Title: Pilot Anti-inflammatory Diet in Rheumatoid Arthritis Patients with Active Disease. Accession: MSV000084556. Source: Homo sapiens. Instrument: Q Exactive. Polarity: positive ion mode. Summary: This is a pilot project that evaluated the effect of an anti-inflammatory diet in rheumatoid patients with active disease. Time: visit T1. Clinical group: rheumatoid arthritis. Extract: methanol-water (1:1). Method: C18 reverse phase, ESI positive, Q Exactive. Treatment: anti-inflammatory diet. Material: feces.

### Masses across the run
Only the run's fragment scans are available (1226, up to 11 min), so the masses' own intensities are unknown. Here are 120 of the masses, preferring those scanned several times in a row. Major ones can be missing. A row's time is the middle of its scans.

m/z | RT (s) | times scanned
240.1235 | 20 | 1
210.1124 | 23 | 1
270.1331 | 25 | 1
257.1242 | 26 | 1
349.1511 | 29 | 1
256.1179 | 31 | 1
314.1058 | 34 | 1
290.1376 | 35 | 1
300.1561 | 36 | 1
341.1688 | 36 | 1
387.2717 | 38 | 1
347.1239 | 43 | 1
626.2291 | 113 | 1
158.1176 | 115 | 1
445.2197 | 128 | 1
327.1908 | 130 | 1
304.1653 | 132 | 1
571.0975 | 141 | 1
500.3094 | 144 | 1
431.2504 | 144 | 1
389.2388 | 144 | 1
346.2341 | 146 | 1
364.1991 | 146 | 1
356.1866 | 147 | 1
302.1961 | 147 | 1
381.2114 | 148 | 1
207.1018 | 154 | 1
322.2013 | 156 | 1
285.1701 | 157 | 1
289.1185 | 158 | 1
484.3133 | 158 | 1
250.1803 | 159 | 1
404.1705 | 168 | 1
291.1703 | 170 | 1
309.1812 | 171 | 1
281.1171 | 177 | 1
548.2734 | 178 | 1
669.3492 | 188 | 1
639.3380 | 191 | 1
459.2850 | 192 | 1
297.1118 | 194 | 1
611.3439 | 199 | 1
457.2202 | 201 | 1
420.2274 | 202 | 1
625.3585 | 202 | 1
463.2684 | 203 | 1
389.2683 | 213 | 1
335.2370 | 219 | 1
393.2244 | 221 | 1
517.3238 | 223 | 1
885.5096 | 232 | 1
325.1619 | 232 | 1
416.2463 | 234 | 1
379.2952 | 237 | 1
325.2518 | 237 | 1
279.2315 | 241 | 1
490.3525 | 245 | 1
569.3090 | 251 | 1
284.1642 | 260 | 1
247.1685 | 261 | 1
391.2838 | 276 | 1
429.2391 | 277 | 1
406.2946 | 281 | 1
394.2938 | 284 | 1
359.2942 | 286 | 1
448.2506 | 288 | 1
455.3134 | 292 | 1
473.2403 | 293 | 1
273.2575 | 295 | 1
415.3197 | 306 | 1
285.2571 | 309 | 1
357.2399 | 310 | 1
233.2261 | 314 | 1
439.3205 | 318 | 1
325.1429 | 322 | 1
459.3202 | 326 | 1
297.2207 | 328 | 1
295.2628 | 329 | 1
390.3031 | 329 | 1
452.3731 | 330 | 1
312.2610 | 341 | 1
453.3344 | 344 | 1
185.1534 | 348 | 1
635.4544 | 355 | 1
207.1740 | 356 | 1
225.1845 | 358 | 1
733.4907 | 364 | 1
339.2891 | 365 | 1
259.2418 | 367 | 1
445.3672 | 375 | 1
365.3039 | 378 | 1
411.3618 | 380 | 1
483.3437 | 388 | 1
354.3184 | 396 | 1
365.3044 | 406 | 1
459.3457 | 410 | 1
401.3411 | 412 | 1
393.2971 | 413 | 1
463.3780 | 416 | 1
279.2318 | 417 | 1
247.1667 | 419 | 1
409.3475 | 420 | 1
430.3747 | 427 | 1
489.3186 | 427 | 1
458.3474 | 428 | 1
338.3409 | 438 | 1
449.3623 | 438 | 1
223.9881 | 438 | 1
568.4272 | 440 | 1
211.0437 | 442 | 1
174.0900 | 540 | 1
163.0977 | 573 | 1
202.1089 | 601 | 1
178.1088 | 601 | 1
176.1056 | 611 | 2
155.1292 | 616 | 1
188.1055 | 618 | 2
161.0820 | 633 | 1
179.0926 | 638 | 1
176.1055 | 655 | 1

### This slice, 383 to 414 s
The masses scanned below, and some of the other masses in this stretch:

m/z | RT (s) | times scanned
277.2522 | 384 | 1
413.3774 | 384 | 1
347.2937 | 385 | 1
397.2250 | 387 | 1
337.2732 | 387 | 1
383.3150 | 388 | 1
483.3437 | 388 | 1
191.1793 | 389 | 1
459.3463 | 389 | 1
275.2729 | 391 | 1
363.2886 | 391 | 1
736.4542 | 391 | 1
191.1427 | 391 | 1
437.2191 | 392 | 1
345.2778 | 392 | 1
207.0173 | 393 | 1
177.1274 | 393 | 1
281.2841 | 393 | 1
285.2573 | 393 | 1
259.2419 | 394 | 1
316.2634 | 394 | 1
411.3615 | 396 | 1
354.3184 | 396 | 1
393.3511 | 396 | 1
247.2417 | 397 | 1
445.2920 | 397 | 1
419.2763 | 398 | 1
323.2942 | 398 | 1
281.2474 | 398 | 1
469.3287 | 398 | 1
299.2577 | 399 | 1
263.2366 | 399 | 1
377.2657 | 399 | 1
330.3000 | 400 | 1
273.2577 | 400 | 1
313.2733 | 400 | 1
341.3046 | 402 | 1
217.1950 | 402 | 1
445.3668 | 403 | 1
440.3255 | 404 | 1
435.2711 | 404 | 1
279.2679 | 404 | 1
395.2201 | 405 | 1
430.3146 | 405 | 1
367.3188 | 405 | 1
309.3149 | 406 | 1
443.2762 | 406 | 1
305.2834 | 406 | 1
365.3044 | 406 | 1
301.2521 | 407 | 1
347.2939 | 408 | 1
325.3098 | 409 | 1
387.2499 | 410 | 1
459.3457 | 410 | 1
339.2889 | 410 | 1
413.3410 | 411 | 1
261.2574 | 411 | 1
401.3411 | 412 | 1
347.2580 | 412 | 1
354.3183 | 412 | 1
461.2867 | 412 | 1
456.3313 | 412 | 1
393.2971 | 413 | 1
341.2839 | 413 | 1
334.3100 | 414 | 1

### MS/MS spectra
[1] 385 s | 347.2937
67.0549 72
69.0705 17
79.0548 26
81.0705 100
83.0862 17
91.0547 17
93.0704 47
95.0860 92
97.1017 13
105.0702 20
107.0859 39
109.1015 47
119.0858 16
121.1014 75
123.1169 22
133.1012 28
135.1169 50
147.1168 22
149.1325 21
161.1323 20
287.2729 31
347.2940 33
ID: Composition C23H39O2+; not identified further. Confidence 0.99.
Annotated peaks: 347.2940 C23H39O2+ (precursor) | 287.2729 C21H35+ loss of C2H4O2 | 161.1323 C12H17+ | 149.1325 C11H17+ | 147.1168 C11H15+ | 135.1169 C10H15+ | 133.1012 C10H13+ | 123.1169 C9H15+ | 121.1014 C9H13+ | 119.0858 C9H11+ | 109.1015 C8H13+ | 107.0859 C8H11+ | 105.0702 C8H9+ | 97.1017 C7H13+ | 95.0860 C7H11+ | 93.0704 C7H9+ | 91.0547 C7H7+ | 83.0862 C6H11+ | 81.0705 C6H9+ | 79.0548 C6H7+ | 69.0705 C5H9+ | 67.0549 C5H7+

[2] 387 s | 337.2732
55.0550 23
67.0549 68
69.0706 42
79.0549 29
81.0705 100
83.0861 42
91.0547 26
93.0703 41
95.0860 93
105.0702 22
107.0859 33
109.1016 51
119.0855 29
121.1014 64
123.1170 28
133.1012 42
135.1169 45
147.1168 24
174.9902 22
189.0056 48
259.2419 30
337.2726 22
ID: Composition C21H37O3+; not identified further. Confidence 1.00.
Annotated peaks: 337.2726 C21H37O3+ (precursor) | 259.2419 C19H31+ loss of C2H6O3 | 147.1168 C11H15+ | 135.1169 C10H15+ | 133.1012 C10H13+ | 123.1170 C9H15+ | 121.1014 C9H13+ | 119.0855 C9H11+ | 109.1016 C8H13+ | 107.0859 C8H11+ | 105.0702 C8H9+ | 95.0860 C7H11+ | 93.0703 C7H9+ | 91.0547 C7H7+ | 83.0861 C6H11+ | 81.0705 C6H9+ | 79.0549 C6H7+ | 69.0706 C5H9+ | 67.0549 C5H7+ | 55.0550 C4H7+

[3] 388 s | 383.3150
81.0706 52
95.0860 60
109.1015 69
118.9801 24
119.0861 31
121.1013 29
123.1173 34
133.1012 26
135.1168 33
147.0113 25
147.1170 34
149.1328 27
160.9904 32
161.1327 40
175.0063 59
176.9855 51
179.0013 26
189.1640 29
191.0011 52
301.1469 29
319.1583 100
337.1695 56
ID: By mass alone: 161.1327 C12H17+, 149.1328 C11H17+, 147.1170 C11H15+, 135.1168 C10H15+, 133.1012 C10H13+, 123.1173 C9H15+, 121.1013 C9H13+, 119.0861 C9H11+, 109.1015 C8H13+, 95.0860 C7H11+, 81.0706 C6H9+. Formula: undetermined. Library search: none.

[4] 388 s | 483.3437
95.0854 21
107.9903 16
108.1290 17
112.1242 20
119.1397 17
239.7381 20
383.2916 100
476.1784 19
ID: By mass alone: 95.0854 C7H11+. Formula candidates: C24H52O7P+, score 0.16. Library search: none.

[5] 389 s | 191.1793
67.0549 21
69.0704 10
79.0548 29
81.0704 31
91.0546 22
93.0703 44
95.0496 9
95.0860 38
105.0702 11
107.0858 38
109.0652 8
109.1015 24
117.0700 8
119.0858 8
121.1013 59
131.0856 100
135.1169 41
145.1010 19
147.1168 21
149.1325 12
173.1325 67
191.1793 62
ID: Composition C14H23+; not identified further. Confidence 0.98.
Annotated peaks: 191.1793 C14H23+ (precursor) | 149.1325 C11H17+ loss of C3H6 | 147.1168 C11H15+ loss of C3H8 | 135.1169 C10H15+ loss of C4H8 | 121.1013 C9H13+ loss of C5H10 | 119.0858 C9H11+ loss of C5H12 | 109.1015 C8H13+ loss of C6H10 | 107.0858 C8H11+ loss of C6H12 | 105.0702 C8H9+ loss of C6H14 | 95.0860 C7H11+ loss of C7H12 | 93.0703 C7H9+ loss of C7H14 | 91.0546 C7H7+ | 81.0704 C6H9+ | 79.0548 C6H7+ | 69.0704 C5H9+ | 67.0549 C5H7+

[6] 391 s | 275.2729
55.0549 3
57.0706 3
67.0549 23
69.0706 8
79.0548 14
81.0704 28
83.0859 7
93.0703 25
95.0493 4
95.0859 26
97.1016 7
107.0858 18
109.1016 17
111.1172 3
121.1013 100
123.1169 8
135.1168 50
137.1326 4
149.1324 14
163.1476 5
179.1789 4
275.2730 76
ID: Composition C20H35+; not identified further. Confidence 1.00.
Annotated peaks: 275.2730 C20H35+ (precursor) | 179.1789 C13H23+ loss of C7H12 | 163.1476 C12H19+ | 149.1324 C11H17+ | 137.1326 C10H17+ | 135.1168 C10H15+ | 123.1169 C9H15+ | 121.1013 C9H13+ | 109.1016 C8H13+ | 107.0858 C8H11+ | 97.1016 C7H13+ | 95.0859 C7H11+ | 93.0703 C7H9+ | 83.0859 C6H11+ | 81.0704 C6H9+ | 79.0548 C6H7+ | 69.0706 C5H9+ | 67.0549 C5H7+

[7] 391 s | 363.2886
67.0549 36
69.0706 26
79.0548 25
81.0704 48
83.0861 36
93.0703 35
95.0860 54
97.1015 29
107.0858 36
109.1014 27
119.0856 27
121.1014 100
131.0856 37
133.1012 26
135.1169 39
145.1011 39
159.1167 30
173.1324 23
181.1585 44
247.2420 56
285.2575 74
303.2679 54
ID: Composition C23H39O3+; not identified further. Confidence 0.95.
Annotated peaks: 303.2679 C21H35O+ loss of C2H4O2 | 285.2575 C21H33+ loss of C2H6O3 | 247.2420 C18H31+ | 181.1585 C12H21O+ | 173.1324 C13H17+ | 159.1167 C12H15+ | 145.1011 C11H13+ | 135.1169 C10H15+ | 133.1012 C10H13+ | 131.0856 C10H11+ | 121.1014 C9H13+ | 119.0856 C9H11+ | 109.1014 C8H13+ | 107.0858 C8H11+ | 97.1015 C7H13+ | 95.0860 C7H11+ | 93.0703 C7H9+ | 83.0861 C6H11+ | 81.0704 C6H9+ | 79.0548 C6H7+ | 69.0706 C5H9+ | 67.0549 C5H7+

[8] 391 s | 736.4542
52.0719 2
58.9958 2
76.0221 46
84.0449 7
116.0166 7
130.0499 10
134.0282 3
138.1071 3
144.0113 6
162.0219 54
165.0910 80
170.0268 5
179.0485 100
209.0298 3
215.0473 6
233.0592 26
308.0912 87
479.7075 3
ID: Composition C39H66N3O8S+; not identified further. Confidence 0.96.
Annotated peaks: 170.0268 C7H8NO2S+ | 165.0910 C10H13O2+ | 162.0219 C5H8NO3S+ | 144.0113 C5H6NO2S+ | 130.0499 C5H8NO3+ | 116.0166 C4H6NOS+ | 84.0449 C4H6NO+ | 76.0221 C2H6NS+

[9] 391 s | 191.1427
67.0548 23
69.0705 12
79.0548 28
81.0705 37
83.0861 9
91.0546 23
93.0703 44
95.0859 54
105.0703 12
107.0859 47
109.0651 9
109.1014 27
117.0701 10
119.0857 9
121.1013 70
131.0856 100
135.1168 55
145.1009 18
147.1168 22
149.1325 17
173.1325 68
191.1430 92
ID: Level 3: related to the [M+H-2H2O]+ ion of Dihydrojasmonic Acid, CCCCCC1C(=O)CCC1CC(=O)O, with +CH2 (+14.0157 Da). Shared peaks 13, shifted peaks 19. That gives C13H19O+. Most simply one more CH2 (methylated form or homolog), position undetermined. The link is tentative.
Annotated peaks: 191.1430 C13H19O+ (precursor) | 173.1325 C13H17+ loss of H2O | 149.1325 C11H17+ loss of C2H2O | 147.1168 C11H15+ loss of C2H4O | 145.1009 C11H13+ loss of C2H6O | 135.1168 C10H15+ loss of C3H4O | 131.0856 C10H11+ loss of C3H8O | 121.1013 C9H13+ loss of C4H6O | 119.0857 C9H11+ loss of C4H8O | 117.0701 C9H9+ loss of C4H10O | 109.1014 C8H13+ loss of C5H6O | 109.0651 C7H9O+ loss of C6H10 | 107.0859 C8H11+ loss of C5H8O | 105.0703 C8H9+ loss of C5H10O | 95.0859 C7H11+ loss of C6H8O | 93.0703 C7H9+ loss of C6H10O | 91.0546 C7H7+ | 83.0861 C6H11+ | 81.0705 C6H9+ | 79.0548 C6H7+ | 69.0705 C5H9+ | 67.0548 C5H7+

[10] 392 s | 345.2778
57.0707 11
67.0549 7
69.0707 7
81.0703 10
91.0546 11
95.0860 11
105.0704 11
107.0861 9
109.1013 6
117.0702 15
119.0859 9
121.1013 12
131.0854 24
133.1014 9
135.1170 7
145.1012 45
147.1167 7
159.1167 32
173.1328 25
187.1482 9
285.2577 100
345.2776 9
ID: Composition C23H37O2+; not identified further. Confidence 0.99.
Annotated peaks: 345.2776 C23H37O2+ (precursor) | 285.2577 C21H33+ loss of C2H4O2 | 187.1482 C14H19+ | 173.1328 C13H17+ | 159.1167 C12H15+ | 147.1167 C11H15+ | 145.1012 C11H13+ | 135.1170 C10H15+ | 133.1014 C10H13+ | 131.0854 C10H11+ | 121.1013 C9H13+ | 119.0859 C9H11+ | 117.0702 C9H9+ | 109.1013 C8H13+ | 107.0861 C8H11+ | 105.0704 C8H9+ | 95.0860 C7H11+ | 91.0546 C7H7+ | 81.0703 C6H9+ | 69.0707 C5H9+ | 67.0549 C5H7+ | 57.0707 C4H9+

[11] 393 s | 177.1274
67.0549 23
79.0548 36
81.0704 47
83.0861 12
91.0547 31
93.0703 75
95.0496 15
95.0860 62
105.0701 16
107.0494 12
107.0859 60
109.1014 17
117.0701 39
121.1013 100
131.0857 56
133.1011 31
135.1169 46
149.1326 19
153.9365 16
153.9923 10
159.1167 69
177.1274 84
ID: Composition C12H17O+; not identified further. Confidence 1.00.
Annotated peaks: 177.1274 C12H17O+ (precursor) | 159.1167 C12H15+ loss of H2O | 149.1326 C11H17+ loss of CO | 135.1169 C10H15+ loss of C2H2O | 133.1011 C10H13+ loss of C2H4O | 131.0857 C10H11+ loss of C2H6O | 121.1013 C9H13+ loss of C3H4O | 117.0701 C9H9+ loss of C3H8O | 109.1014 C8H13+ loss of C4H4O | 107.0859 C8H11+ loss of C4H6O | 107.0494 C7H7O+ loss of C5H10 | 105.0701 C8H9+ loss of C4H8O | 95.0860 C7H11+ loss of C5H6O | 95.0496 C6H7O+ loss of C6H10 | 93.0703 C7H9+ loss of C5H8O | 91.0547 C7H7+ loss of C5H10O | 83.0861 C6H11+ loss of C6H6O | 81.0704 C6H9+ loss of C6H8O | 79.0548 C6H7+ loss of C6H10O | 67.0549 C5H7+

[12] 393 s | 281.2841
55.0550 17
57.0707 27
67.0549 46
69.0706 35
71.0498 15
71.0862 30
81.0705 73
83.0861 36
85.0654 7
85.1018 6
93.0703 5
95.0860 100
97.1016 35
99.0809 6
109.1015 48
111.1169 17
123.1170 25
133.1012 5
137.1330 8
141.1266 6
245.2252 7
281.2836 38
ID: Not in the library, but it fragments like FOH 18:2 offset by +14.0157 = +CH2. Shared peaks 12, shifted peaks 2. Ion C19H37O+, neutral C19H36O. Likely change: one more CH2 (methylated form or homolog). Treat the relationship as a lead only.
Annotated peaks: 281.2836 C19H37O+ (precursor) | 137.1330 C10H17+ | 123.1170 C9H15+ | 111.1169 C8H15+ | 109.1015 C8H13+ | 97.1016 C7H13+ | 95.0860 C7H11+ | 85.1018 C6H13+ | 85.0654 C5H9O+ | 83.0861 C6H11+ | 81.0705 C6H9+ | 71.0862 C5H11+ | 71.0498 C4H7O+ | 69.0706 C5H9+ | 67.0549 C5H7+ | 57.0707 C4H9+ | 55.0550 C4H7+

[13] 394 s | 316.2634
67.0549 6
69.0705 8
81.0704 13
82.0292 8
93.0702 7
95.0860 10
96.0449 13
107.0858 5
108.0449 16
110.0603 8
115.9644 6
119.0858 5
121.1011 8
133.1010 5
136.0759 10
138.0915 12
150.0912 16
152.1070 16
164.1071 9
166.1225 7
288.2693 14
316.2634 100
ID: Ion formula probably C21H34NO+. Confidence 0.70.
Annotated peaks: 316.2634 C21H34NO+ (precursor) | 288.2693 C20H34N+ loss of CO | 166.1225 C10H16NO+ | 164.1071 C10H14NO+ | 152.1070 C9H14NO+ | 150.0912 C9H12NO+ | 138.0915 C8H12NO+ | 136.0759 C8H10NO+ | 133.1010 C10H13+ | 121.1011 C9H13+ | 119.0858 C9H11+ | 110.0603 C6H8NO+ | 108.0449 C6H6NO+ | 107.0858 C8H11+ | 96.0449 C5H6NO+ | 95.0860 C7H11+ | 93.0702 C7H9+ | 82.0292 C4H4NO+ | 81.0704 C6H9+ | 69.0705 C5H9+ | 67.0549 C5H7+

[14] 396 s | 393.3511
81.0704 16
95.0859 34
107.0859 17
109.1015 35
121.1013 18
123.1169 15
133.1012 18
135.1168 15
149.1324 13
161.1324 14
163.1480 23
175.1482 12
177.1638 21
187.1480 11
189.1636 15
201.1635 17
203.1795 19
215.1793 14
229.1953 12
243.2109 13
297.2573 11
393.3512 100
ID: Composition C29H45+; not identified further. Confidence 1.00.
Annotated peaks: 393.3512 C29H45+ (precursor) | 297.2573 C22H33+ loss of C7H12 | 243.2109 C18H27+ | 229.1953 C17H25+ | 215.1793 C16H23+ | 203.1795 C15H23+ | 201.1635 C15H21+ | 189.1636 C14H21+ | 187.1480 C14H19+ | 177.1638 C13H21+ | 175.1482 C13H19+ | 163.1480 C12H19+ | 161.1324 C12H17+ | 149.1324 C11H17+ | 135.1168 C10H15+ | 133.1012 C10H13+ | 123.1169 C9H15+ | 121.1013 C9H13+ | 109.1015 C8H13+ | 107.0859 C8H11+ | 95.0859 C7H11+ | 81.0704 C6H9+

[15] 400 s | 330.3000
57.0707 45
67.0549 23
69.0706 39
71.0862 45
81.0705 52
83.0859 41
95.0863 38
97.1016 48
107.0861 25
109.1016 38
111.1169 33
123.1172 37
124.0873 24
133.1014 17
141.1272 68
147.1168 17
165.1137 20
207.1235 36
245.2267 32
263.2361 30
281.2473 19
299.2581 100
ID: Likely formula C19H36O3 ([M+NH4]+, ion C19H40NO3+). Confidence 0.88.
Annotated peaks: 299.2581 C18H35O3+ loss of CH5N | 281.2473 C18H33O2+ | 245.2267 C18H29+ | 147.1168 C11H15+ | 141.1272 C9H17O+ | 133.1014 C10H13+ | 123.1172 C9H15+ | 111.1169 C8H15+ | 109.1016 C8H13+ | 107.0861 C8H11+ | 97.1016 C7H13+ | 95.0863 C7H11+ | 83.0859 C6H11+ | 81.0705 C6H9+ | 71.0862 C5H11+ | 69.0706 C5H9+ | 67.0549 C5H7+ | 57.0707 C4H9+

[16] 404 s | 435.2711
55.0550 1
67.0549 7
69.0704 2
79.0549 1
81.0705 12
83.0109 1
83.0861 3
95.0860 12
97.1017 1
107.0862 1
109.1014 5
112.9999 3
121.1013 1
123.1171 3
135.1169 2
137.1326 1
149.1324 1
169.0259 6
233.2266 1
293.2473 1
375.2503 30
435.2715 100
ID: Likely formula C23H40O6 ([M+Na]+, ion C23H40NaO6+). Confidence 0.95.
Annotated peaks: 435.2715 C23H40NaO6+ (precursor) | 375.2503 C21H36NaO4+ loss of C2H4O2 | 293.2473 C19H33O2+ | 135.1169 C10H15+ | 123.1171 C9H15+ | 121.1013 C9H13+ | 109.1014 C8H13+ | 97.1017 C7H13+ | 95.0860 C7H11+ | 83.0861 C6H11+ | 81.0705 C6H9+ | 69.0704 C5H9+ | 67.0549 C5H7+
Candidates for C23H40O6 [M+Na]+, with the chance of each: 2,4-diacetyloxyheptadec-16-enyl acetate, C=CCCCCCCCCCCCC(CC(COC(C)=O)OC(C)=O)OC(C)=O, p=0.24 | none of these, p=0.76

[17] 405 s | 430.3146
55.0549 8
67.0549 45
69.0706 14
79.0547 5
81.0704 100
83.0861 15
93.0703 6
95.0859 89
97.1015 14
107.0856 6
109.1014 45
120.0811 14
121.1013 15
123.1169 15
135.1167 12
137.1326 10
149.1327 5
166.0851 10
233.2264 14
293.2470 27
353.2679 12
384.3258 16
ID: Elutes with scan 16, and the two masses fit one molecule, C23H40O6, as [M+Na]+ there and [M+NH4]+ here. So this ion is probably C23H44NO6+.
Annotated peaks: 353.2679 C21H37O4+ loss of C2H7NO2 | 293.2470 C19H33O2+ | 233.2264 C17H29+ | 149.1327 C11H17+ | 137.1326 C10H17+ | 135.1167 C10H15+ | 123.1169 C9H15+ | 121.1013 C9H13+ | 109.1014 C8H13+ | 107.0856 C8H11+ | 97.1015 C7H13+ | 95.0859 C7H11+ | 93.0703 C7H9+ | 83.0861 C6H11+ | 81.0704 C6H9+ | 79.0547 C6H7+ | 69.0706 C5H9+ | 67.0549 C5H7+ | 55.0549 C4H7+
Candidates for C23H40O6 [M+NH4]+, with the chance of each: 2,4-diacetyloxyheptadec-16-enyl acetate, C=CCCCCCCCCCCCC(CC(COC(C)=O)OC(C)=O)OC(C)=O, p=0.47 | none of these, p=0.53

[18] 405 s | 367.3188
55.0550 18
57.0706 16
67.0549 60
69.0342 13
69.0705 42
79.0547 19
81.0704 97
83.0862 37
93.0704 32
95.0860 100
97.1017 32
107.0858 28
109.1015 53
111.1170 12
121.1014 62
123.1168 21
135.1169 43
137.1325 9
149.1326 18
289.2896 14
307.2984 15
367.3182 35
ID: Composition C23H43O3+; not identified further. Confidence 0.99.
Annotated peaks: 367.3182 C23H43O3+ (precursor) | 289.2896 C21H37+ loss of C2H6O3 | 149.1326 C11H17+ | 137.1325 C10H17+ | 135.1169 C10H15+ | 123.1168 C9H15+ | 121.1014 C9H13+ | 111.1170 C8H15+ | 109.1015 C8H13+ | 107.0858 C8H11+ | 97.1017 C7H13+ | 95.0860 C7H11+ | 93.0704 C7H9+ | 83.0862 C6H11+ | 81.0704 C6H9+ | 79.0547 C6H7+ | 69.0705 C5H9+ | 69.0342 C4H5O+ | 67.0549 C5H7+ | 57.0706 C4H9+ | 55.0550 C4H7+

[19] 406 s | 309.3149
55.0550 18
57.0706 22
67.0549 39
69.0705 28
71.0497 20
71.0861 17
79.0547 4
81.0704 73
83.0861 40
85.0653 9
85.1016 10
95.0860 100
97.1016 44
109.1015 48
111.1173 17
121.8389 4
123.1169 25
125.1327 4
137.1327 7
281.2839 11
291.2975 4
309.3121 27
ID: Composition C21H41O+; not identified further. Confidence 0.99.
Annotated peaks: 309.3121 C21H41O+ (precursor) | 281.2839 C19H37O+ loss of C2H4 | 137.1327 C10H17+ | 125.1327 C9H17+ | 123.1169 C9H15+ | 111.1173 C8H15+ | 109.1015 C8H13+ | 97.1016 C7H13+ | 95.0860 C7H11+ | 85.1016 C6H13+ | 85.0653 C5H9O+ | 83.0861 C6H11+ | 81.0704 C6H9+ | 79.0547 C6H7+ | 71.0861 C5H11+ | 71.0497 C4H7O+ | 69.0705 C5H9+ | 67.0549 C5H7+ | 57.0706 C4H9+ | 55.0550 C4H7+

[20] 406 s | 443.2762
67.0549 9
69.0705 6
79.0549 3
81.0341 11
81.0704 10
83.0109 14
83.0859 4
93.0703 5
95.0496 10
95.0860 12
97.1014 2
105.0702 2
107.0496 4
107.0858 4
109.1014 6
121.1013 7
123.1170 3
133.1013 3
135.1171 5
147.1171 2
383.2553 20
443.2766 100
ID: Likely formula C25H40O5 ([M+Na]+, ion C25H40NaO5+). Confidence 0.96.
Annotated peaks: 443.2766 C25H40NaO5+ (precursor) | 383.2553 C23H36NaO3+ loss of C2H4O2 | 147.1171 C11H15+ | 135.1171 C10H15+ | 133.1013 C10H13+ | 123.1170 C9H15+ | 121.1013 C9H13+ | 109.1014 C8H13+ | 107.0858 C8H11+ | 107.0496 C7H7O+ | 105.0702 C8H9+ | 97.1014 C7H13+ | 95.0860 C7H11+ | 95.0496 C6H7O+ | 93.0703 C7H9+ | 83.0859 C6H11+ | 83.0109 C2H4NaO2+ | 81.0704 C6H9+ | 81.0341 C5H5O+ | 79.0549 C6H7+ | 69.0705 C5H9+ | 67.0549 C5H7+

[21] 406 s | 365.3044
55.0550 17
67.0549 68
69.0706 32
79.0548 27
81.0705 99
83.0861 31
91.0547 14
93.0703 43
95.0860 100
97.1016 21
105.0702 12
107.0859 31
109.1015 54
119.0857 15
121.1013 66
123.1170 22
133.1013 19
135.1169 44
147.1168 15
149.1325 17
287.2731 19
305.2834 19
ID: Composition C23H41O3+; not identified further. Confidence 1.00.
Annotated peaks: 305.2834 C21H37O+ loss of C2H4O2 | 287.2731 C21H35+ loss of C2H6O3 | 149.1325 C11H17+ | 147.1168 C11H15+ | 135.1169 C10H15+ | 133.1013 C10H13+ | 123.1170 C9H15+ | 121.1013 C9H13+ | 119.0857 C9H11+ | 109.1015 C8H13+ | 107.0859 C8H11+ | 105.0702 C8H9+ | 97.1016 C7H13+ | 95.0860 C7H11+ | 93.0703 C7H9+ | 91.0547 C7H7+ | 83.0861 C6H11+ | 81.0705 C6H9+ | 79.0548 C6H7+ | 69.0706 C5H9+ | 67.0549 C5H7+ | 55.0550 C4H7+

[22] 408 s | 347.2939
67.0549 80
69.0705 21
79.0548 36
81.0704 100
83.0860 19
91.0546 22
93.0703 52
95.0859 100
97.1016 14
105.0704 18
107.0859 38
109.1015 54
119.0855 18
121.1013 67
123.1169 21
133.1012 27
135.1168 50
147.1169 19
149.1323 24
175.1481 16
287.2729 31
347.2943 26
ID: Composition C23H39O2+; not identified further. Confidence 0.99.
Annotated peaks: 347.2943 C23H39O2+ (precursor) | 287.2729 C21H35+ loss of C2H4O2 | 175.1481 C13H19+ | 149.1323 C11H17+ | 147.1169 C11H15+ | 135.1168 C10H15+ | 133.1012 C10H13+ | 123.1169 C9H15+ | 121.1013 C9H13+ | 119.0855 C9H11+ | 109.1015 C8H13+ | 107.0859 C8H11+ | 105.0704 C8H9+ | 97.1016 C7H13+ | 95.0859 C7H11+ | 93.0703 C7H9+ | 91.0546 C7H7+ | 83.0860 C6H11+ | 81.0704 C6H9+ | 79.0548 C6H7+ | 69.0705 C5H9+ | 67.0549 C5H7+

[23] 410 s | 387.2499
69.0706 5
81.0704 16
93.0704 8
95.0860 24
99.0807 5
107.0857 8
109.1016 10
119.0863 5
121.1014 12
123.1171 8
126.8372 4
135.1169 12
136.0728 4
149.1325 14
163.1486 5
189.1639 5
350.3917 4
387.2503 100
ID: By mass alone: 163.1486 C12H19+, 149.1325 C11H17+, 135.1169 C10H15+, 123.1171 C9H15+, 121.1014 C9H13+, 119.0863 C9H11+, 109.1016 C8H13+, 107.0857 C8H11+, 99.0807 C6H11O+, 95.0860 C7H11+, 93.0704 C7H9+, 81.0704 C6H9+, 69.0706 C5H9+. Formula candidates: C22H36NaO4+, score 0.17. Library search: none.

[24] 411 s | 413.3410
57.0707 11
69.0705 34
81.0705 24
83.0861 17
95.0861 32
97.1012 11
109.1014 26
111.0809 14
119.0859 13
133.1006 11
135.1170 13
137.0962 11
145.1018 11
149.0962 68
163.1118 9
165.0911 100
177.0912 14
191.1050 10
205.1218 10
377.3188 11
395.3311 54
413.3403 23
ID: Composition C28H45O2+; not identified further. Confidence 0.97. Class: Prenol lipids. A better scan would help confirm this.
Annotated peaks: 413.3403 C28H45O2+ (precursor) | 395.3311 C28H43O+ loss of H2O | 205.1218 C13H17O2+ | 177.0912 C11H13O2+ | 165.0911 C10H13O2+ | 163.1118 C11H15O+ | 149.0962 C10H13O+ | 145.1018 C11H13+ | 137.0962 C9H13O+ | 135.1170 C10H15+ | 133.1006 C10H13+ | 119.0859 C9H11+ | 111.0809 C7H11O+ | 109.1014 C8H13+ | 97.1012 C7H13+ | 95.0861 C7H11+ | 83.0861 C6H11+ | 81.0705 C6H9+ | 69.0705 C5H9+ | 57.0707 C4H9+

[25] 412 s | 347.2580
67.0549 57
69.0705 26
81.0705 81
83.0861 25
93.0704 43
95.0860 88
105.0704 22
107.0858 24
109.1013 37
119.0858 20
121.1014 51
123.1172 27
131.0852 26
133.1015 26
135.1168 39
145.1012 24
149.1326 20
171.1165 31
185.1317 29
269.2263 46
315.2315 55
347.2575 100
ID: Composition C22H35O3+; not identified further. Confidence 0.99.
Annotated peaks: 347.2575 C22H35O3+ (precursor) | 315.2315 C21H31O2+ loss of CH4O | 269.2263 C20H29+ loss of C2H6O3 | 171.1165 C13H15+ | 149.1326 C11H17+ | 145.1012 C11H13+ | 135.1168 C10H15+ | 133.1015 C10H13+ | 131.0852 C10H11+ | 123.1172 C9H15+ | 121.1014 C9H13+ | 119.0858 C9H11+ | 109.1013 C8H13+ | 107.0858 C8H11+ | 105.0704 C8H9+ | 95.0860 C7H11+ | 93.0704 C7H9+ | 83.0861 C6H11+ | 81.0705 C6H9+ | 69.0705 C5H9+ | 67.0549 C5H7+

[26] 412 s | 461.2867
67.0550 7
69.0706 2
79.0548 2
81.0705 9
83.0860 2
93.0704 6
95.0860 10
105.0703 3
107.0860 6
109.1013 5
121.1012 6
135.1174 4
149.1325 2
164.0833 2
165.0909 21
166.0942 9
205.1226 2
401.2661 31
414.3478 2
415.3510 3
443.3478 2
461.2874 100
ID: Likely formula C25H42O6 ([M+Na]+, ion C25H42NaO6+). Another ion of the same compound would help confirm this. Confidence 0.91.
Annotated peaks: 461.2874 C25H42NaO6+ (precursor) | 401.2661 C23H38NaO4+ loss of C2H4O2 | 205.1226 C13H17O2+ | 165.0909 C10H13O2+ | 149.1325 C11H17+ | 135.1174 C10H15+ | 121.1012 C9H13+ | 109.1013 C8H13+ | 107.0860 C8H11+ | 105.0703 C8H9+ | 95.0860 C7H11+ | 93.0704 C7H9+ | 83.0860 C6H11+ | 81.0705 C6H9+ | 79.0548 C6H7+ | 69.0706 C5H9+ | 67.0550 C5H7+

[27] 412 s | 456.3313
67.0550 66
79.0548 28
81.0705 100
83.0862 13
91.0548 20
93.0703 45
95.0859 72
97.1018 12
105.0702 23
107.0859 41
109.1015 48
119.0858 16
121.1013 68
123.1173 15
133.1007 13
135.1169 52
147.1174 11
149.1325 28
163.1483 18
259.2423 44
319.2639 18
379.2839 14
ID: Comes out with scan 26, and the two masses fit one molecule, C25H42O6, as [M+Na]+ there and [M+NH4]+ here. So this ion is probably C25H46NO6+.
Annotated peaks: 379.2839 C23H39O4+ loss of C2H7NO2 | 319.2639 C21H35O2+ | 259.2423 C19H31+ | 163.1483 C12H19+ | 149.1325 C11H17+ | 147.1174 C11H15+ | 135.1169 C10H15+ | 133.1007 C10H13+ | 123.1173 C9H15+ | 121.1013 C9H13+ | 119.0858 C9H11+ | 109.1015 C8H13+ | 107.0859 C8H11+ | 105.0702 C8H9+ | 97.1018 C7H13+ | 95.0859 C7H11+ | 93.0703 C7H9+ | 91.0548 C7H7+ | 83.0862 C6H11+ | 81.0705 C6H9+ | 79.0548 C6H7+ | 67.0550 C5H7+

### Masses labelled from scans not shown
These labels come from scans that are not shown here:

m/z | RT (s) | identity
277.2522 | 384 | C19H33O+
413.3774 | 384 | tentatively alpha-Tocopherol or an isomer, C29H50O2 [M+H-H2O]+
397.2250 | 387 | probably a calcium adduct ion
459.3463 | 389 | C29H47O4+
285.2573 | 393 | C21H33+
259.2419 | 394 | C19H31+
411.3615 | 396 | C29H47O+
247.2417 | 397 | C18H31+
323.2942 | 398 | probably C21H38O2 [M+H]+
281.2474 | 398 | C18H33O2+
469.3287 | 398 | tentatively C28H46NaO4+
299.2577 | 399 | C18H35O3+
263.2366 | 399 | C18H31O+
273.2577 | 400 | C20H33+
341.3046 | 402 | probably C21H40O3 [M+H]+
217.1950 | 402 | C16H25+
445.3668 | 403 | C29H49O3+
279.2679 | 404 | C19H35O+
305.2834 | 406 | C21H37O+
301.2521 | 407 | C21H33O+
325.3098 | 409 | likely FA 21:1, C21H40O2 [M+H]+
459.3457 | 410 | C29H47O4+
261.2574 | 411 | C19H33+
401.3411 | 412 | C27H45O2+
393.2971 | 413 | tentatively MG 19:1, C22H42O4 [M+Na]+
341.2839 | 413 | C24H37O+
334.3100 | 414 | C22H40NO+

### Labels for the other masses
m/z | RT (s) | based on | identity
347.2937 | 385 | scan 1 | C23H39O2+
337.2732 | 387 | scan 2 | C21H37O3+
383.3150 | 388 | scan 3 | unknown
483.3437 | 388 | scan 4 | unknown
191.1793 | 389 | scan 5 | C14H23+
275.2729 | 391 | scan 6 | C20H35+
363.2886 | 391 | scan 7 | C23H39O3+
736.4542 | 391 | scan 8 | C39H66N3O8S+
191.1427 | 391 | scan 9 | C13H19O+
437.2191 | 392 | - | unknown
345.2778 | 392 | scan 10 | C23H37O2+
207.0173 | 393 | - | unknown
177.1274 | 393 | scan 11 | C12H17O+
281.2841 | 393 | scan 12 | C19H37O+
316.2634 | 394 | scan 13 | tentatively C21H34NO+
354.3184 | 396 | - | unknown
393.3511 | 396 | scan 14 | C29H45+
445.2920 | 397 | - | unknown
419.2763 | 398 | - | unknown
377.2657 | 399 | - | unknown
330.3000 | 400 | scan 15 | probably C19H36O3 [M+NH4]+
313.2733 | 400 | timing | probably [M+H]+ of the molecule that gives 330.3000 (C19H36O3)
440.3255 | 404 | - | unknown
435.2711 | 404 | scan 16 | probably C23H40O6 [M+Na]+
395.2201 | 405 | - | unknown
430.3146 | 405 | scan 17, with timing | probably [M+NH4]+ of the molecule that gives 435.2711 (C23H40O6)
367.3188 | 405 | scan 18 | C23H43O3+
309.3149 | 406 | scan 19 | C21H41O+
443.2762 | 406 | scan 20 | probably C25H40O5 [M+Na]+
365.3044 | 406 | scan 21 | C23H41O3+
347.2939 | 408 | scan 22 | C23H39O2+
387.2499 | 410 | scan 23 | unknown
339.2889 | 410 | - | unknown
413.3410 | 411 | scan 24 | probably C28H45O2+
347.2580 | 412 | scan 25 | C22H35O3+
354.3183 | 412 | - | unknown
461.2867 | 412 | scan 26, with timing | probably [M+Na]+ of the molecule that gives 456.3313 (C25H42O6)
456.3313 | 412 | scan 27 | probably C25H42O6 [M+NH4]+

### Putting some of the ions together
- At 400 s, 2 masses probably come from one molecule, C19H36O3: 330.3000 [M+NH4]+ and 313.2733 [M+H]+.
- At 404 s, 2 masses probably come from one molecule, C23H40O6: 435.2711 [M+Na]+ and 430.3146 [M+NH4]+.
- At 412 s, 2 masses probably come from one molecule, C25H42O6: 456.3313 [M+NH4]+ and 461.2867 [M+Na]+.